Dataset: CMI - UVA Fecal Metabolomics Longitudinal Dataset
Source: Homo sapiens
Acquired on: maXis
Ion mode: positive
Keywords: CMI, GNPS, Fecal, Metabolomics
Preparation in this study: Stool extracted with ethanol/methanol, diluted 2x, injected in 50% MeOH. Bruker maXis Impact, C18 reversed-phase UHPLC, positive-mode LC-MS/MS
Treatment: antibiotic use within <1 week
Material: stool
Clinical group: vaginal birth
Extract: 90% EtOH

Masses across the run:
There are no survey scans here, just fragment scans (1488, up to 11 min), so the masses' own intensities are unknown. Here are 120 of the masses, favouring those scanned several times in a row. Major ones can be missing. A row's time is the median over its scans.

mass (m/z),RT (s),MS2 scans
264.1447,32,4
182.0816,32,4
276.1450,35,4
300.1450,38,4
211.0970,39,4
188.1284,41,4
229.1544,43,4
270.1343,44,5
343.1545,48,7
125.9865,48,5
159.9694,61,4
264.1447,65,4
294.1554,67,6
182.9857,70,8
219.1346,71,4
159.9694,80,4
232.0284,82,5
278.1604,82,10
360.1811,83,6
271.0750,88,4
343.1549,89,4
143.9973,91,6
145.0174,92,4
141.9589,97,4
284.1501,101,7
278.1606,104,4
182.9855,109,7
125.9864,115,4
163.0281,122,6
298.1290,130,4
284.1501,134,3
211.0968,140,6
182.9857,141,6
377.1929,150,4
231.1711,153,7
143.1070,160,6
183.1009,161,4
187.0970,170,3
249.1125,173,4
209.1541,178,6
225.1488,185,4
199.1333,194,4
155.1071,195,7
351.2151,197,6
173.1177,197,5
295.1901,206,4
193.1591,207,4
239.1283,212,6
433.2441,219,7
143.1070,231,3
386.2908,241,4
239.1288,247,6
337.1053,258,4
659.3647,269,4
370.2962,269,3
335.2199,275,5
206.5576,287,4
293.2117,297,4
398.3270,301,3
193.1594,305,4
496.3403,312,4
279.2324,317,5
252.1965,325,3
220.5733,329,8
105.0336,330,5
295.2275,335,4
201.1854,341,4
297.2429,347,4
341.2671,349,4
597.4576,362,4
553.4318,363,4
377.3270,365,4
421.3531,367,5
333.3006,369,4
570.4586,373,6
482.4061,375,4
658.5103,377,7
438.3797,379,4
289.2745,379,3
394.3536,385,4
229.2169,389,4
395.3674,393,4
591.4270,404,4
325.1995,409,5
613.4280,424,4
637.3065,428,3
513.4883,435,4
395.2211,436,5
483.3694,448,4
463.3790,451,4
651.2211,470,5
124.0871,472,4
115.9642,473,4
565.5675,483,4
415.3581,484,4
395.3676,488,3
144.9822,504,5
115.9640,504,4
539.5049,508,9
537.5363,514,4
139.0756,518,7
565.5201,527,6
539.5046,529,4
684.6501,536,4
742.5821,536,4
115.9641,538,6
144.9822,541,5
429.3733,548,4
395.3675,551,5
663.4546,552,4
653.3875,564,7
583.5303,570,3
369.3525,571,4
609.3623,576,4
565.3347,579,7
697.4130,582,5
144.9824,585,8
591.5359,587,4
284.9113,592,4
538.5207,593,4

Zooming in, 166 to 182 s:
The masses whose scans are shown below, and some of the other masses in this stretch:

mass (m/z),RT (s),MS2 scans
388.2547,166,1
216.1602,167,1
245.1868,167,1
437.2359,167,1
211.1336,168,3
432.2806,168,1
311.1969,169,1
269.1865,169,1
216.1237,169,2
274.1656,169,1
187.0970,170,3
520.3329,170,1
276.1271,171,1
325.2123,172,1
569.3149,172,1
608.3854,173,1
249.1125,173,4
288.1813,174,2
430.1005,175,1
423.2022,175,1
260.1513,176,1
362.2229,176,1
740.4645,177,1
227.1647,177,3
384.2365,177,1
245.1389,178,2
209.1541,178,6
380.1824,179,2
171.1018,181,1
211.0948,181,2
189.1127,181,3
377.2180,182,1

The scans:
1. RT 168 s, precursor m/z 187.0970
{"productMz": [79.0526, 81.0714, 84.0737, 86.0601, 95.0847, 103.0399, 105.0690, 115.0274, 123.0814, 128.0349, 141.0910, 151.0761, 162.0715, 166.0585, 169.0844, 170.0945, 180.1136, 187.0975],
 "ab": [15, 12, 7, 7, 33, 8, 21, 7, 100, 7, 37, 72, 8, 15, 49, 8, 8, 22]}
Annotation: Ion C9H15O4+, likely [M+H]+ of C9H14O4; structure open. This scan alone may not settle the call.
Assigned peaks:
- 95.0847: C7H11+
- 103.0399: C4H7O3+
- 105.0690: C8H9+
- 123.0814: C8H11O+
- 141.0910: C8H13O2+
- 151.0761: C9H11O2+
- 187.0975: precursor

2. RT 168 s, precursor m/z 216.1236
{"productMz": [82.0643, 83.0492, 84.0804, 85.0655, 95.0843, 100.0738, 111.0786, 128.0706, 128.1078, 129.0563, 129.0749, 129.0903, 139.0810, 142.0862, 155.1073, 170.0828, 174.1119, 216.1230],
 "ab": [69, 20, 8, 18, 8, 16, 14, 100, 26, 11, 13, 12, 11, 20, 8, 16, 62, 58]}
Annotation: Composition C10H18NO4+; not identified further.
Assigned peaks:
- 82.0643: C5H8N+
- 83.0492: C5H7O+
- 84.0804: C5H10N+
- 85.0655: C5H9O+
- 128.0706: C6H10NO2+
- 128.1078: C7H14NO+
- 129.0903: C7H13O2+
- 142.0862: C7H12NO2+
- 155.1073: C9H15O2+
- 174.1119: C8H16NO3+
- 216.1230: precursor

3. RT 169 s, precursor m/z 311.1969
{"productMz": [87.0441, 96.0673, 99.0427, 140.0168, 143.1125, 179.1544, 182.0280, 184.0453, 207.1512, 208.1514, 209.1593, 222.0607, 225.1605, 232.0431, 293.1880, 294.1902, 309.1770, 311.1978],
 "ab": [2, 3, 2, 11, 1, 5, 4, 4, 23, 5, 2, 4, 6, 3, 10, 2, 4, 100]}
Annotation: Tentative composition C16H27N2O4+. This scan alone may not settle the call.

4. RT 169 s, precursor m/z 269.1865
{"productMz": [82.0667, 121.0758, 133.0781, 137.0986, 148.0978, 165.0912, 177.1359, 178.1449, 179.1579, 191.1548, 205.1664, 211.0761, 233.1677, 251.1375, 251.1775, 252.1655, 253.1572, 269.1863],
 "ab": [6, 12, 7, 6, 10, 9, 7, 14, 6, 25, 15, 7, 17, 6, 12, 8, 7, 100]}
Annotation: Small ions: 121.0758 C7H9N2+. No formula scored well. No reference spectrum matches.

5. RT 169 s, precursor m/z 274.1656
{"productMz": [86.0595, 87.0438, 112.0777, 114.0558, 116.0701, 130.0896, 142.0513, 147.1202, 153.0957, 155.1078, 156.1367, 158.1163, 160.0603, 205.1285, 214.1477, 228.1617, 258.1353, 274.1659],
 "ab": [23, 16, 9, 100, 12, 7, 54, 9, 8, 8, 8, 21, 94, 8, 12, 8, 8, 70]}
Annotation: Tentative composition C13H24NO5+. This scan alone may not settle the call.
Assigned peaks:
- 86.0595: C4H8NO+
- 87.0438: C4H7O2+
- 114.0558: C5H8NO2+
- 116.0701: C5H10NO2+
- 155.1078: C9H15O2+
- 160.0603: C6H10NO4+
- 274.1659: precursor

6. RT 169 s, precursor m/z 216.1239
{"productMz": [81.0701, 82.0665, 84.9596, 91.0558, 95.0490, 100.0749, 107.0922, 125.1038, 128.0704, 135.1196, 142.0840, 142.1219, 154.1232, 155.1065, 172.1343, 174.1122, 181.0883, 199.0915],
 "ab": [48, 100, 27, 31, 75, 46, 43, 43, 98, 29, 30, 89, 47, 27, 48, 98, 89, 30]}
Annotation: Composition C10H18NO4+; not identified further. This scan alone may not settle the call.

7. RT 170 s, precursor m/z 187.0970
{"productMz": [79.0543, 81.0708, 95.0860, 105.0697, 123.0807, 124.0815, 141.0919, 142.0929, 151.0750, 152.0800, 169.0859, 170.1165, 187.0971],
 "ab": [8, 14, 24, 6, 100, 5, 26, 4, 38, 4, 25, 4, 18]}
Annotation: Ion C9H15O4+, likely [M+H]+ of C9H14O4; structure open.
Structure candidates for C9H14O4 [M+H]+, most likely first:
- 6% 3-(7-oxooxepan-2-yl)propanoic acid, O=C(O)CCC1CCCCC(=O)O1
- 94% other
Assigned peaks:
- 79.0543: C6H7+
- 81.0708: C6H9+
- 95.0860: C7H11+
- 105.0697: C8H9+
- 123.0807: C8H11O+
- 141.0919: C8H13O2+
- 151.0750: C9H11O2+
- 169.0859: C9H13O3+
- 187.0971: precursor

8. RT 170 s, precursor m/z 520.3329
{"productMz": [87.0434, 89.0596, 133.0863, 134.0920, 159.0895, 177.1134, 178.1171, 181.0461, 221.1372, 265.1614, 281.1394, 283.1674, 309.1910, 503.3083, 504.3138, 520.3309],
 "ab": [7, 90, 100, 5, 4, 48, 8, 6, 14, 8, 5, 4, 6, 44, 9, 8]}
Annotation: Best structure, with high confidence: undecaethylene glycol, OCCOCCOCCOCCOCCOCCOCCOCCOCCOCCOCCO (C22H46O12, [M+NH4]+). Likely class: Organooxygen compounds.
Structure candidates for C22H46O12 [M+NH4]+, most likely first:
- 92% undecaethylene glycol, OCCOCCOCCOCCOCCOCCOCCOCCOCCOCCOCCO
- 8% other
Assigned peaks:
- 87.0434: C4H7O2+
- 89.0596: C4H9O2+ (piece *CCOCCO)
- 133.0863: C6H13O3+ (piece *CCOCCOCCO)
- 177.1134: C8H17O4+ (piece *CCOCCOCCOCCO)
- 281.1394: C15H21O5+
- 503.3083: C22H47O12+
- 520.3309: precursor

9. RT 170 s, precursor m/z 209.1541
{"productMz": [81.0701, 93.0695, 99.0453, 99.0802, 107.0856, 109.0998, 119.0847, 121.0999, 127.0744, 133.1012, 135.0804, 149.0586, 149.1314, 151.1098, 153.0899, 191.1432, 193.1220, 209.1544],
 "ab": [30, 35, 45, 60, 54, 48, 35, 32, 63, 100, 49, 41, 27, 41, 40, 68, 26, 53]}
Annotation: Composition C13H21O2+; not identified further.

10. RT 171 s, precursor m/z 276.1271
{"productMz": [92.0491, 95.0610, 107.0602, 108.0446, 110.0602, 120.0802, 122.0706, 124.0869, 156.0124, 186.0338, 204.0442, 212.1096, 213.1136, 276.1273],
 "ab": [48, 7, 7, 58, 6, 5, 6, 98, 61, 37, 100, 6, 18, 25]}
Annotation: Small ions: 124.0869 C6H10N3+, 110.0602 C6H8NO+, 107.0602 C6H7N2+, 95.0610 C5H7N2+, 92.0491 C6H6N+. No formula scored well. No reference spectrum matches.

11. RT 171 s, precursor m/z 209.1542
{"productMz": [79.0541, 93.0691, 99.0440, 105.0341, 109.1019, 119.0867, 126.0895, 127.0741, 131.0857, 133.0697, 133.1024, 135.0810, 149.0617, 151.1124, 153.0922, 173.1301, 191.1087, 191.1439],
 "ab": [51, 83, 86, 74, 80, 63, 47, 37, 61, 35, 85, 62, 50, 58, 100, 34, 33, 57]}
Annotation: Neutral losses: H2O to 191.1439, C4H8 to 153.0922. Small ions: 151.1124 C10H15O+, 135.0810 C9H11O+, 109.1019 C8H13+, 99.0440 C5H7O2+, 79.0541 C6H7+. No formula scored well. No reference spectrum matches.

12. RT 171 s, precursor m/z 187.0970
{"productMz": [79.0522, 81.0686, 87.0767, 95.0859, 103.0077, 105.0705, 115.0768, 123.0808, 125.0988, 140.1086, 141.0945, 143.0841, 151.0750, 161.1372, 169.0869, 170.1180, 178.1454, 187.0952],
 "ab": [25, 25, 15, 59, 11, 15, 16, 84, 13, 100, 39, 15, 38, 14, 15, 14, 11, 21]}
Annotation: Ion C9H15O4+, likely [M+H]+ of C9H14O4; structure open.

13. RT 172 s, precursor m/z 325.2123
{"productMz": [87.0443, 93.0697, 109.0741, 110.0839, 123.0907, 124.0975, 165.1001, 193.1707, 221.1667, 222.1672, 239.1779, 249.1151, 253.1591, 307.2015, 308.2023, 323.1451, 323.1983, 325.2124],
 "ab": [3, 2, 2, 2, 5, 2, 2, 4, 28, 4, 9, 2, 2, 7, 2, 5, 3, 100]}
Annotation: Neutral losses: H2O to 307.2015, C5H8O4 to 193.1707. Small ions: 93.0697 C7H9+, 87.0443 C4H7O2+. No formula scored well. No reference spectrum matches.

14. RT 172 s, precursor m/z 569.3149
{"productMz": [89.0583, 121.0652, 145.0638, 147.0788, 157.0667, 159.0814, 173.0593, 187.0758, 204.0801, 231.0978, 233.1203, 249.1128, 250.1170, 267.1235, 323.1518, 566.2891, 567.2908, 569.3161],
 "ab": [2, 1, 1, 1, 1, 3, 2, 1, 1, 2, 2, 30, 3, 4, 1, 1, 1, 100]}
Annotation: [M+Na]+ of C24H50O13, probably dodecaethylene glycol, OCCOCCOCCOCCOCCOCCOCCOCCOCCOCCOCCOCCO. This ion alone may not settle the call.
Assigned peaks:
- 121.0652: C8H9O+
- 159.0814: C11H11O+
- 173.0593: C11H9O2+
- 187.0758: C12H11O2+
- 249.1128: C14H17O4+
- 267.1235: C14H19O5+
- 569.3161: precursor

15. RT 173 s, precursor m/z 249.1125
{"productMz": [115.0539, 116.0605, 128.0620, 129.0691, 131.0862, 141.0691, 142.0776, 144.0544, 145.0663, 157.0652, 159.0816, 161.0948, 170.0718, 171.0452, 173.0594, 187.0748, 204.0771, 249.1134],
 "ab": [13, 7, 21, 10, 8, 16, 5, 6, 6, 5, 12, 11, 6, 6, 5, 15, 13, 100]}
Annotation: Composition C14H17O4+; not identified further. This scan alone may not settle the call.
Structure candidates for C14H16O4 [M+H]+, most likely first:
- 11% COC(=O)C1(C)CCc2cc(OC)ccc2C1=O
- 6% 7-(methoxymethoxy)-2,2-dimethylchromene-3-carbaldehyde, COCOc1ccc2c(c1)OC(C)(C)C(C=O)=C2
- 5% COc1cc2c(cc1CC1CO1)C(=O)C(C)OC2
- 78% other
Assigned peaks:
- 115.0539: C9H7+
- 128.0620: C10H8+•
- 129.0691: C10H9+
- 131.0862: C10H11+
- 141.0691: C11H9+
- 142.0776: C11H10+•
- 157.0652: C11H9O+
- 159.0816: C11H11O+
- 171.0452: C11H7O2+
- 173.0594: C11H9O2+
- 187.0748: C12H11O2+
- 249.1134: precursor

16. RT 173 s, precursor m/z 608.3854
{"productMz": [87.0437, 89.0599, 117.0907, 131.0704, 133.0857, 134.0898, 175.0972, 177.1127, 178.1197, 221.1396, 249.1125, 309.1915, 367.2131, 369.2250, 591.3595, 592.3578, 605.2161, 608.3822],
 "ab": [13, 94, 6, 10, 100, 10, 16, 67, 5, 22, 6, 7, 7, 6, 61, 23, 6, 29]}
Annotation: [M+NH4]+ of C26H54O14. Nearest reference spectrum HO-PEG13-OH, OCCOCCOCCOCCOCCOCCOCCOCCOCCOCCOCCOCCOCCO; the fit is partial, so an isomer is as likely.
Assigned peaks:
- 87.0437: C4H7O2+
- 89.0599: C4H9O2+
- 117.0907: C6H13O2+
- 133.0857: C6H13O3+
- 177.1127: C8H17O4+
- 309.1915: C14H29O7+
- 608.3822: precursor

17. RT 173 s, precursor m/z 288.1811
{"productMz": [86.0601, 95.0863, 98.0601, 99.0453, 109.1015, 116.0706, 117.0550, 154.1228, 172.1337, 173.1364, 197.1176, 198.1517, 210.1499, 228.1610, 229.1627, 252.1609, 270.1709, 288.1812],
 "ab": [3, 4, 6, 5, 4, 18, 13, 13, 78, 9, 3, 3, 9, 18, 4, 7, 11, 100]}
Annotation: Composition C14H26NO5+; not identified further.
Assigned peaks:
- 86.0601: C4H8NO+
- 95.0863: C7H11+
- 98.0601: C5H8NO+
- 109.1015: C8H13+
- 116.0706: C5H10NO2+
- 117.0550: C5H9O3+
- 154.1228: C9H16NO+
- 172.1337: C9H18NO2+
- 197.1176: C11H17O3+
- 210.1499: C12H20NO2+
- 270.1709: C14H24NO4+
- 288.1812: precursor

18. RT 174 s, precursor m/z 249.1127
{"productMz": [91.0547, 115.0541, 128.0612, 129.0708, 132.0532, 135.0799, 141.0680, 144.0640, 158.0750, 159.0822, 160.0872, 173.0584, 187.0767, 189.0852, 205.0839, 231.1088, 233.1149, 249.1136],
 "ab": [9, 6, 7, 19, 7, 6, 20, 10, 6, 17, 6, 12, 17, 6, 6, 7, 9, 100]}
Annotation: Tentative composition C14H17O4+.

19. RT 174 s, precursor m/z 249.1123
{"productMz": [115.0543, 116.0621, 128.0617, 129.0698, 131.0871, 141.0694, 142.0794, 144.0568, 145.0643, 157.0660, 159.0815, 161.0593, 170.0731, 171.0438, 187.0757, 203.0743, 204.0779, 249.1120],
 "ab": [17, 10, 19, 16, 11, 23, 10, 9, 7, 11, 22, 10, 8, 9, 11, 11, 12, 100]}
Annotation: Composition C14H17O4+; not identified further.
Assigned peaks:
- 115.0543: C9H7+
- 116.0621: C9H8+•
- 128.0617: C10H8+•
- 129.0698: C10H9+
- 141.0694: C11H9+
- 144.0568: C10H8O+•
- 145.0643: C10H9O+
- 159.0815: C11H11O+
- 161.0593: C10H9O2+
- 170.0731: C12H10O+•
- 171.0438: C11H7O2+
- 187.0757: C12H11O2+
- 204.0779: C12H12O3+•
- 249.1120: precursor

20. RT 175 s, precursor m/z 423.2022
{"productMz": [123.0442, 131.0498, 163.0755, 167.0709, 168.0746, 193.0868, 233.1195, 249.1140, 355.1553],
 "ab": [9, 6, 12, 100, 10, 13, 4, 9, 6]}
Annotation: Tentatively 5,5'-Dimethoxysecoisolariciresinol, COc1cc(CC(CO)C(CO)Cc2cc(OC)c(O)c(OC)c2)cc(OC)c1O (C22H30O8, [M+H]+). Likely class: Dibenzylbutane lignans.
Structure candidates for C22H30O8 [M+H]+, most likely first:
- 53% 5,5'-Dimethoxysecoisolariciresinol, COc1cc(CC(CO)C(CO)Cc2cc(OC)c(O)c(OC)c2)cc(OC)c1O
- 4% COc1cc(CC(O)C(O)CC(O)CCc2cc(OC)c(O)c(OC)c2)ccc1O
- 43% other
Assigned peaks:
- 123.0442: C7H7O2+
- 131.0498: C9H7O+
- 163.0755: C10H11O2+
- 167.0709: C9H11O3+
- 193.0868: C11H13O3+
- 355.1553: C21H23O5+

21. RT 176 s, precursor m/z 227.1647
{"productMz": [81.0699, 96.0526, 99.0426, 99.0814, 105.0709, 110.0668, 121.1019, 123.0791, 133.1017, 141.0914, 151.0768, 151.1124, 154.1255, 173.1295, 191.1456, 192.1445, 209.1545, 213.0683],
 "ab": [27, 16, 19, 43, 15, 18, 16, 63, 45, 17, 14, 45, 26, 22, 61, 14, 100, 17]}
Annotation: Composition C13H23O3+; not identified further.

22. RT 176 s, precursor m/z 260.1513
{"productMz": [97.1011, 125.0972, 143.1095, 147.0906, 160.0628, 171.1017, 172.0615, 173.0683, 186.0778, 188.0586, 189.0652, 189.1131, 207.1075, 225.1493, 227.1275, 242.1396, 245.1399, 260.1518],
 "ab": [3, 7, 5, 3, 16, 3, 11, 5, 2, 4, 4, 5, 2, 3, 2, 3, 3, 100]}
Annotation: [M+H]+ of C13H17N5O, probably 1,N6-Hydroxy-epoxyoctenal-adenine, CCCCCC(O)c1cnc2c3[nH]cnc3ncn12. Likely class: Imidazopyrimidines. This scan alone may not settle the call.
Structure candidates for C13H17N5O [M+H]+, most likely first:
- 71% 1,N6-Hydroxy-epoxyoctenal-adenine, CCCCCC(O)c1cnc2c3[nH]cnc3ncn12
- 29% other
Assigned peaks:
- 97.1011: C7H13+
- 125.0972: C8H13O+
- 160.0628: C7H6N5+ (piece *c1cnc2c3[nH]cnc3ncn12)
- 172.0615: C8H6N5+
- 186.0778: C9H8N5+
- 189.0652: C8H7N5O+•
- 189.1131: C10H13N4+
- 242.1396: C13H16N5+
- 260.1518: precursor

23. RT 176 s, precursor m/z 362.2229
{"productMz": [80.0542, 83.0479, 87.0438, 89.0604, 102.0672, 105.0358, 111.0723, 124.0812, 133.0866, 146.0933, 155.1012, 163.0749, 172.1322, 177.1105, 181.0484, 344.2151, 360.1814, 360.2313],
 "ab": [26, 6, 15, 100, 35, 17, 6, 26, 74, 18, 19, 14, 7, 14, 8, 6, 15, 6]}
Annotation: Small ions: 133.0866 C6H13O3+, 89.0604 C4H9O2+, 87.0438 C4H7O2+. No formula scored well. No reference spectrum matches.

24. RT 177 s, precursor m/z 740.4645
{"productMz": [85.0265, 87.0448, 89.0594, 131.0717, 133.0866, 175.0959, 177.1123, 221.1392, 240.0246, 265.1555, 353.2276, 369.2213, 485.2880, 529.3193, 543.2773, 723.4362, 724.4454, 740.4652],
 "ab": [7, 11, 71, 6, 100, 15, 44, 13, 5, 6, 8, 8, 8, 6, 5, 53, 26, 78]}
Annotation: Tentatively HO-PEG16-OH, OCCOCCOCCOCCOCCOCCOCCOCCOCCOCCOCCOCCOCCOCCOCCOCCO (C32H66O17, [M+NH4]+). Likely class: Organooxygen compounds.
Structure candidates for C32H66O17 [M+NH4]+, most likely first:
- 65% HO-PEG16-OH, OCCOCCOCCOCCOCCOCCOCCOCCOCCOCCOCCOCCOCCOCCOCCOCCO
- 35% other
Assigned peaks:
- 87.0448: C4H7O2+
- 89.0594: C4H9O2+
- 133.0866: C6H13O3+
- 175.0959: C8H15O4+
- 177.1123: C8H17O4+
- 221.1392: C10H21O5+
- 353.2276: C27H29+
- 369.2213: C27H29O+
- 723.4362: C32H67O17+
- 740.4652: precursor

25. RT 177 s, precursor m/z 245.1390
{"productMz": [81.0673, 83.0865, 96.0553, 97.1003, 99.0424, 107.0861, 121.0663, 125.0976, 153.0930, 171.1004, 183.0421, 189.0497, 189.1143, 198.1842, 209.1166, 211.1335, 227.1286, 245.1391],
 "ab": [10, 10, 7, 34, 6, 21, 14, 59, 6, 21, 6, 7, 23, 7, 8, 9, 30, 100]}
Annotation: Tentative composition C12H21O5+.

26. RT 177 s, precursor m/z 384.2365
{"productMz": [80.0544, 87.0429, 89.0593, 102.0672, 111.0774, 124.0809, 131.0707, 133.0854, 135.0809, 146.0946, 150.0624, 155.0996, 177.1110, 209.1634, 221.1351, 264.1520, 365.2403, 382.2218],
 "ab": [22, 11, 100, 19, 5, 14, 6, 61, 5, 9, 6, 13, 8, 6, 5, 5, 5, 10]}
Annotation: Small ions: 135.0809 C9H11O+, 131.0707 C6H11O3+, 89.0593 C4H9O2+. No formula scored well. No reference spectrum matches.

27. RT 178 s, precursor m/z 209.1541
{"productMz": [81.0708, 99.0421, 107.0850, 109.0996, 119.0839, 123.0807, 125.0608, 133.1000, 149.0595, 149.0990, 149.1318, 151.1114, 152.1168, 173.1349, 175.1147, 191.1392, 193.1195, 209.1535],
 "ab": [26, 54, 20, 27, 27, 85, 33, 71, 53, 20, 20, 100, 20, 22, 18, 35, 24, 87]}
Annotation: Composition C13H21O2+; not identified further. This scan alone may not settle the call.

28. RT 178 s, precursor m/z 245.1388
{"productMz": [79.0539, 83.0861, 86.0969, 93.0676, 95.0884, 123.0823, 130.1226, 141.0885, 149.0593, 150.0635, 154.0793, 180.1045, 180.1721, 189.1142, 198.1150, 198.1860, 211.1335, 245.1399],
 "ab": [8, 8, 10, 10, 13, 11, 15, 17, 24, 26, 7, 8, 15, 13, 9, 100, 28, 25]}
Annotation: Small ions: 86.0969 C5H12N+, 83.0861 C6H11+, 79.0539 C6H7+. No formula scored well. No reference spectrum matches.

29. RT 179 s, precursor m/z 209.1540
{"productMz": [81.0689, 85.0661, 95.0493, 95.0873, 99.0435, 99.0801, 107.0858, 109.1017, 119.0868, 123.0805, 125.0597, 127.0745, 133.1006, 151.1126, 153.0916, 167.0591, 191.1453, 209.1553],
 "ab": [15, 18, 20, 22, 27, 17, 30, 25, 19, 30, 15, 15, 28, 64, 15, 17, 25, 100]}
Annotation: Composition C13H21O2+; not identified further.
Structure candidates for C13H20O2 [M+H]+, most likely first:
- 33% CC(=O)C=CC12OC1(C)CCCC2(C)C
- 7% hydroxy-beta-ionone, CC(=O)C=CC1=C(C)CC(O)CC1(C)C
- 4% 3,5,5-trimethyl-2-(3-oxobutyl)cyclohex-2-en-1-one, CC(=O)CCC1=C(C)CC(C)(C)CC1=O
- 56% other
Assigned peaks:
- 95.0493: C6H7O+
- 99.0435: C5H7O2+
- 99.0801: C6H11O+
- 107.0858: C8H11+
- 109.1017: C8H13+
- 123.0805: C8H11O+
- 125.0597: C7H9O2+
- 133.1006: C10H13+
- 151.1126: C10H15O+
- 153.0916: C9H13O2+
- 209.1553: precursor

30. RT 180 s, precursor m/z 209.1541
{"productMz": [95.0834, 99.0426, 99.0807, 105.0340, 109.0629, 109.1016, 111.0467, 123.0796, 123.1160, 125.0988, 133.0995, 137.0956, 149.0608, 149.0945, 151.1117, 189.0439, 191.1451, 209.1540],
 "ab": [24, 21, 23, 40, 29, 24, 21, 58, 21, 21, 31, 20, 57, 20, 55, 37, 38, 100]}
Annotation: Composition C13H21O2+; not identified further.

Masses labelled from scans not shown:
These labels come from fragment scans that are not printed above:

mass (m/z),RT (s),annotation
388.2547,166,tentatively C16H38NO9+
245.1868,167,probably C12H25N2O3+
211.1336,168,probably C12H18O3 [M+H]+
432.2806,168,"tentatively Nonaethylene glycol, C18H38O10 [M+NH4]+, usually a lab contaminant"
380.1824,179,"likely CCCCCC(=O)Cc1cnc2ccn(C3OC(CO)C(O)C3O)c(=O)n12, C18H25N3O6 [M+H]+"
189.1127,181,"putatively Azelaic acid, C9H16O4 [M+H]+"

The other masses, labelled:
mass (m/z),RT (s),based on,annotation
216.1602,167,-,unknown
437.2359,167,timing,"probably [M+Na]+ of the molecule that gives 432.2806 (tentatively Nonaethylene glycol), usually a lab contaminant"
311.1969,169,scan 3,tentatively C16H27N2O4+
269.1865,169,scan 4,unknown
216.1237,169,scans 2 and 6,C10H18NO4+
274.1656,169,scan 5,tentatively C13H24NO5+
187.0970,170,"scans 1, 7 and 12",probably C9H14O4 [M+H]+
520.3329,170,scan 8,"undecaethylene glycol, C22H46O12 [M+NH4]+, usually a lab contaminant"
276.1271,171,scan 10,unknown
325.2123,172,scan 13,unknown
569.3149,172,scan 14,"likely dodecaethylene glycol, C24H50O13 [M+Na]+, usually a lab contaminant"
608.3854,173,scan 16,"tentatively HO-PEG13-OH or an isomer, C26H54O14 [M+NH4]+, usually a lab contaminant"
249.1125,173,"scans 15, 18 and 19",probably C14H17O4+
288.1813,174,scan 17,C14H26NO5+
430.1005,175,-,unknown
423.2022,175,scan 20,"tentatively 5,5'-Dimethoxysecoisolariciresinol, C22H30O8 [M+H]+"
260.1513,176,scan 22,"likely 1,N6-Hydroxy-epoxyoctenal-adenine, C13H17N5O [M+H]+"
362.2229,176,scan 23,unknown
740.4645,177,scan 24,"tentatively HO-PEG16-OH, C32H66O17 [M+NH4]+, usually a lab contaminant"
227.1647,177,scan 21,probably C13H23O3+
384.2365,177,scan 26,unknown
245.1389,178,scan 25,tentatively C12H21O5+
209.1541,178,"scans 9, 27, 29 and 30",probably C13H21O2+
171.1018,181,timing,probably [M+H-H2O]+ of the molecule that gives 189.1127 (putatively Azelaic acid)
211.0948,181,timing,probably [M+Na]+ of the molecule that gives 189.1127 (putatively Azelaic acid)
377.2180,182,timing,probably [2M+H]+ of the molecule that gives 189.1127 (putatively Azelaic acid)

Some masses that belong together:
- At 168 s, 2 masses probably come from one molecule, tentatively Nonaethylene glycol (C18H38O10), usually a lab contaminant: 432.2806 [M+NH4]+ and 437.2359 [M+Na]+.
- At 181 s, 4 masses probably come from one molecule, putatively Azelaic acid (C9H16O4): 189.1127 [M+H]+, 211.0948 [M+Na]+, 171.1018 [M+H-H2O]+ and 377.2180 [2M+H]+.